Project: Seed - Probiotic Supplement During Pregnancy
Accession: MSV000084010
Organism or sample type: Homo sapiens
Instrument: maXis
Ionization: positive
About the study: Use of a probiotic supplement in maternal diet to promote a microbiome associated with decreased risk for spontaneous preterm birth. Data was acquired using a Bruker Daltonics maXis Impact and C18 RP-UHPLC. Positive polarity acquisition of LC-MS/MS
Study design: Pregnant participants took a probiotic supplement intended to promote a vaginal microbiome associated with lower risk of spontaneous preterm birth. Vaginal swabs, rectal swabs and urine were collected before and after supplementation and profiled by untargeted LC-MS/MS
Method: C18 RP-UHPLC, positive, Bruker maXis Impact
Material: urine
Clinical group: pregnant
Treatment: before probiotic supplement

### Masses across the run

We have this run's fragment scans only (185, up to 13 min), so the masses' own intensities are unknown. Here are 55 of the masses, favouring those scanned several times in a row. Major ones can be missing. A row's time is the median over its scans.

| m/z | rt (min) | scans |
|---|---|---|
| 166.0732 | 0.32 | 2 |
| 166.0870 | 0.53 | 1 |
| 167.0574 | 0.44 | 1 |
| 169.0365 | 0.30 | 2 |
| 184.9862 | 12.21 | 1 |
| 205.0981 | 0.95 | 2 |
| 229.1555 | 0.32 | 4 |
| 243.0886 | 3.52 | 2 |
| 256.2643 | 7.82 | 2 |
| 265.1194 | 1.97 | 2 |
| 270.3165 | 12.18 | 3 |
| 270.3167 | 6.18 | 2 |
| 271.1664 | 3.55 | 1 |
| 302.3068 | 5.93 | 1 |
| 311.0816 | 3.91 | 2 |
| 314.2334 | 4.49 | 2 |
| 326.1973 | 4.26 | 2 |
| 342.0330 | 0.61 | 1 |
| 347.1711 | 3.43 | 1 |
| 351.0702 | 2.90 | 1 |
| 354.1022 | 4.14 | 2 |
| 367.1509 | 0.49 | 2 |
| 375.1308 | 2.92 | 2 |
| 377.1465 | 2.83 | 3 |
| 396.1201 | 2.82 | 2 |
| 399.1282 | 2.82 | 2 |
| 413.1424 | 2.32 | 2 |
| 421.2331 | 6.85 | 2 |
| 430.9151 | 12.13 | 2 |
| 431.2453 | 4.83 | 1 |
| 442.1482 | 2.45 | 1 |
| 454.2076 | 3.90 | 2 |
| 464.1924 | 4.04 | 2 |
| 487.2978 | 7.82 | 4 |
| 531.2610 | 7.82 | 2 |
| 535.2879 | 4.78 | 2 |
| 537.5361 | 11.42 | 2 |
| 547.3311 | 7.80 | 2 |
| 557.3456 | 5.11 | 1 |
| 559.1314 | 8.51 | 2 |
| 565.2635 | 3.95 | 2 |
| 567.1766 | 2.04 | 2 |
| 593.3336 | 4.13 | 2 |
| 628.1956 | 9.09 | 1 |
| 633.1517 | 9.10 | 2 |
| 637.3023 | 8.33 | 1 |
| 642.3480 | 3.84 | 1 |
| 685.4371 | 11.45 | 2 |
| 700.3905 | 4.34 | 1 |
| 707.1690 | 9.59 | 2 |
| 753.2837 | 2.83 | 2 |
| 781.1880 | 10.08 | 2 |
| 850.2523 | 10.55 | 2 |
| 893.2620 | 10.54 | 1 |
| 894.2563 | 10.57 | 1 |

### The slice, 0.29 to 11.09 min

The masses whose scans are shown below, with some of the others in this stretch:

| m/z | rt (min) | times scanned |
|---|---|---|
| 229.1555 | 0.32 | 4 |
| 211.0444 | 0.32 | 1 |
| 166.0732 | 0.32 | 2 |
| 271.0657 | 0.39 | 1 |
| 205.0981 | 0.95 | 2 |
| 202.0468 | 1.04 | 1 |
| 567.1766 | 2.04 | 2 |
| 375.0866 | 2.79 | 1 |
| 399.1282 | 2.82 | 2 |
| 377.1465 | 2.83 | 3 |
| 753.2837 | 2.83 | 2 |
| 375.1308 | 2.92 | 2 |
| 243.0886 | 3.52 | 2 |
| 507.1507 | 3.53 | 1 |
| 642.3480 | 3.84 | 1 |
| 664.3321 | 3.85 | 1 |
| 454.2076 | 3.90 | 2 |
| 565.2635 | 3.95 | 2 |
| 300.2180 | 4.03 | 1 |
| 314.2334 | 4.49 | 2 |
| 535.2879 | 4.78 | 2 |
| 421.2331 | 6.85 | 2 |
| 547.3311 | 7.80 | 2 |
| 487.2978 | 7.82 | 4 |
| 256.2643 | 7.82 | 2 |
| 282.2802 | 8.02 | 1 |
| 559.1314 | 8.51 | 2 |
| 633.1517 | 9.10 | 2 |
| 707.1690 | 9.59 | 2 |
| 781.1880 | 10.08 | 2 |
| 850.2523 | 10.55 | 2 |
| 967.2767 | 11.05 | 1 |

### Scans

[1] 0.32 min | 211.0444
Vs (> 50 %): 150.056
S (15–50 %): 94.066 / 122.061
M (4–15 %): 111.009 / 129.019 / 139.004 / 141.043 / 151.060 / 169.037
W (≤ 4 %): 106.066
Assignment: Small ions: 111.009 C5H3O3+.

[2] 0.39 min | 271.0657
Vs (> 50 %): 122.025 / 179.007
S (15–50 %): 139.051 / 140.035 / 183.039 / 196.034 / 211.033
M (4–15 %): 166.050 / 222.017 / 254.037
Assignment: Mass differences fit C2H5NO2 to 196.034.

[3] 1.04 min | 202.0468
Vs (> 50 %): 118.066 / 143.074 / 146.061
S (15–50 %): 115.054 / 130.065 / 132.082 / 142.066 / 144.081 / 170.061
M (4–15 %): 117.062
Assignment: Small ions: 118.066 C8H8N+.

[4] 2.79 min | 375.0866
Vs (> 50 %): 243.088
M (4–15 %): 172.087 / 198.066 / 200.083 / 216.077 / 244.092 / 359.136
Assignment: Tentative formulas, best first: C17H16ClN4O4+, score 0.10.

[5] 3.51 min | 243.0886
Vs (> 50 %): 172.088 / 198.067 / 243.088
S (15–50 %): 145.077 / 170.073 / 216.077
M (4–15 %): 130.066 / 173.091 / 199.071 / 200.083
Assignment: [M+H]+, C12H10N4O2, Cc1cc2nc3[nH]c(=O)[nH]c(=O)c3nc2cc1C, lumichrome [level 2] Regioisomers cannot be ruled out by MS2. (Organoheterocyclic compounds / Pteridines and derivatives).
Peak assignments: 130.066 C9H8N+ (C3H3N3O2 lost); 145.077 C9H9N2+ (C3H2N2O2 lost); 170.073 C10H8N3+ (C2H3NO2 lost); 172.088 C10H10N3+ (C2HNO2 lost); 198.067 C11H8N3O+ (CH3NO lost); 200.083 C11H10N3O+ (HNCO lost); 216.077 C11H10N3O2+ (HCN lost); 243.088 C12H11N4O2+ precursor

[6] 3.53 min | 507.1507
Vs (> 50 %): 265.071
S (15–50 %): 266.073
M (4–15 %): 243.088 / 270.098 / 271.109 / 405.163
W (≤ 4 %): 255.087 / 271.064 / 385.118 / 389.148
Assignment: Appears at about the same time as scan 5, and the two masses fit one molecule, C12H10N4O2, as [M+H]+ there and [2M+Na]+ here. That would make the ion C24H20N8NaO4+.
Peak assignments: 271.109 C15H15N2O3+

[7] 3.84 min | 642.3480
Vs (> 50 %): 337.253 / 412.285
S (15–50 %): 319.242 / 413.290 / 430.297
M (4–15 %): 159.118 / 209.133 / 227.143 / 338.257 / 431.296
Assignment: [M+H]+ of C32H51NO12; a weak lead is CC(CCC(=O)NCC(=O)O)C1CCC2C3C(O)CC4CC(OC5OC(C(=O)O)C(O)C(O)C5O)CCC4(C)C3CC(O)C12C or something close to it. (p = 0.52). Likely class: Steroids and steroid derivatives.
Possible structures for C32H51NO12 [M+H]+ (probability): CC(CCC(=O)NCC(=O)O)C1CCC2C3C(O)CC4CC(OC5OC(C(=O)O)C(O)C(O)C5O)CCC4(C)C3CC(O)C12C, p=0.41; CC(CCC(=O)NCC(=O)O)C1CCC2C3C(O)CC4CC(O)CCC4(C)C3CC(OC3OC(C(=O)O)C(O)C(O)C3O)C12C (in silico), p=0.04; CC(CCC(=O)NCC(=O)O)C1CCC2C3CCC4CC(OC5OC(C(=O)O)C(O)C(O)C5O)CC(O)C4(C)C3CC(O)C12C, p=0.04; other, p=0.51
Peak assignments: 159.118 C12H15+; 209.133 C16H17+; 227.143 C16H19O+; 337.253 C24H33O+; 430.297 C26H40NO4+; 431.296 C30H39O2+

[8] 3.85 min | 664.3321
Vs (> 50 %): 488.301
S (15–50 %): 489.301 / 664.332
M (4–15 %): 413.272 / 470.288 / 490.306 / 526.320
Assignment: Appears at about the same time as scan 7, and the two masses fit one molecule, C32H51NO12, as [M+H]+ there and [M+Na]+ here. [M+Na]+ of C32H51NO12; a weak lead is CC(CCC(=O)NCC(=O)O)C1CCC2C3C(O)CC4CC(OC5OC(C(=O)O)C(O)C(O)C5O)CCC4(C)C3CC(O)C12C or something close to it. (p = 0.52).
Possible structures for C32H51NO12 [M+Na]+ (probability): CC(CCC(=O)NCC(=O)O)C1CCC2C3C(O)CC4CC(OC5OC(C(=O)O)C(O)C(O)C5O)CCC4(C)C3CC(O)C12C, p=0.14; other, p=0.86
Peak assignments: 413.272 C26H37O4+; 488.301 C26H43NNaO6+ (C6H8O6 lost); 664.332 C32H51NNaO12+ precursor

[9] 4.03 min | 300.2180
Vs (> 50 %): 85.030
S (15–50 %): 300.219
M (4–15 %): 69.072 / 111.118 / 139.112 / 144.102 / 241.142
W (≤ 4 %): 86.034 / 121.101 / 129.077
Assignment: Ion formula C16H30NO4+; adduct and structure open. (p = 1.00). Likely class: Fatty Acyls.
Peak assignments: 85.030 C4H5O2+; 111.118 C8H15+ (C8H15NO4 lost); 139.112 C9H15O+ (C7H15NO3 lost); 144.102 C7H14NO2+ (C9H16O2 lost); 300.219 C16H30NO4+ precursor

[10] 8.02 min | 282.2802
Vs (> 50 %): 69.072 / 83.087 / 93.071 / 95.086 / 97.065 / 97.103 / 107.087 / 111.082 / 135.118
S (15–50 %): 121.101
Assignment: A weak lead: FA 18:1 amide, C18H35NO, [M+H]+. (p = 0.51).
Peak assignments: 83.087 C6H11+ (C12H25NO lost); 93.071 C7H9+; 95.086 C7H11+ (C11H25NO lost); 97.065 C6H9O+ (C12H27N lost); 97.103 C7H13+ (C11H23NO lost); 107.087 C8H11+; 135.118 C10H15+

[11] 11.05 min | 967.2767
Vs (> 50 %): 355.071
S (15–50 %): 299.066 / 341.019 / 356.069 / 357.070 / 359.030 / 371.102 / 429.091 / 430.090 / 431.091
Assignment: Likely siloxane background ion. (p = 0.95)

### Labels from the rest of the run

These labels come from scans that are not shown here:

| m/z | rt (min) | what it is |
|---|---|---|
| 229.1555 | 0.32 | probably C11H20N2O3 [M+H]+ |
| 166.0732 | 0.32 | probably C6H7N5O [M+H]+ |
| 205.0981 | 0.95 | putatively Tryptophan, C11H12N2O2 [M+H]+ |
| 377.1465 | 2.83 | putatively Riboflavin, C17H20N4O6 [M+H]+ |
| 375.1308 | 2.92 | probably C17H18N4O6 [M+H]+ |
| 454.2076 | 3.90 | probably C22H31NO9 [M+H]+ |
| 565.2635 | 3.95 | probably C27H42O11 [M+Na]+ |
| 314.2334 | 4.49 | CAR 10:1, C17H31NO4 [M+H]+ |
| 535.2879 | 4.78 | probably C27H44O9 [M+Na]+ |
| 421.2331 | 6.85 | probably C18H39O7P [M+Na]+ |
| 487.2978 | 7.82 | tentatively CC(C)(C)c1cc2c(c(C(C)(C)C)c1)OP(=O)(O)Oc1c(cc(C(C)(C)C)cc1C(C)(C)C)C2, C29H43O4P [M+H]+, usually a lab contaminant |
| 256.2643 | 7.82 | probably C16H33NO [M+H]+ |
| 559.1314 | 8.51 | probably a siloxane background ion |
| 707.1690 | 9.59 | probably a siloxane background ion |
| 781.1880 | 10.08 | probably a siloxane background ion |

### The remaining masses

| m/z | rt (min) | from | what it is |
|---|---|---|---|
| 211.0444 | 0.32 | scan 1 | unknown |
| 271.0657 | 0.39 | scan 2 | unknown |
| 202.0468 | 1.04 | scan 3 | unknown |
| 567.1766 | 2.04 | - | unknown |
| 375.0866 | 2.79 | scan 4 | unknown |
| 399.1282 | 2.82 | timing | probably [M+Na]+ of the molecule that gives 377.1465 (putatively Riboflavin) |
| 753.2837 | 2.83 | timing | probably [2M+H]+ of the molecule that gives 377.1465 (putatively Riboflavin) |
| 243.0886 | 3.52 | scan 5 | putatively lumichrome, C12H10N4O2 [M+H]+ |
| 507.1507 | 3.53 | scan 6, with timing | probably [2M+Na]+ of the molecule that gives 243.0886 (putatively lumichrome) |
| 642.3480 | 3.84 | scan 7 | tentatively CC(CCC(=O)NCC(=O)O)C1CCC2C3C(O)CC4CC(OC5OC(C(=O)O)C(O)C(O)C5O)CCC4(C)C3CC(O)C12C or an isomer, C32H51NO12 [M+H]+ |
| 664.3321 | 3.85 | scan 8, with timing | probably [M+Na]+ of the molecule that gives 642.3480 (C32H51NO12) |
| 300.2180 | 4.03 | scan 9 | C16H30NO4+ |
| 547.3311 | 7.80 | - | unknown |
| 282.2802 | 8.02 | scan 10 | tentatively FA 18:1 amide, C18H35NO [M+H]+, usually a lab contaminant |
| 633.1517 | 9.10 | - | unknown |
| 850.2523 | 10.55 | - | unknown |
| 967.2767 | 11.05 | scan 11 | probably a siloxane background ion |

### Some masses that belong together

- At 2.83 min, 3 masses probably come from one molecule, putatively Riboflavin (C17H20N4O6): 377.1465 [M+H]+, 399.1282 [M+Na]+ and 753.2837 [2M+H]+.
- At 3.52 min, 2 masses probably come from one molecule, putatively lumichrome (C12H10N4O2): 243.0886 [M+H]+ and 507.1507 [2M+Na]+.
- At 3.84 min, 2 masses probably come from one molecule, tentatively CC(CCC(=O)NCC(=O)O)C1CCC2C3C(O)CC4CC(OC5OC(C(=O)O)C(O)C(O)C5O)CCC4(C)C3CC(O)C12C or an isomer (C32H51NO12): 642.3480 [M+H]+ and 664.3321 [M+Na]+.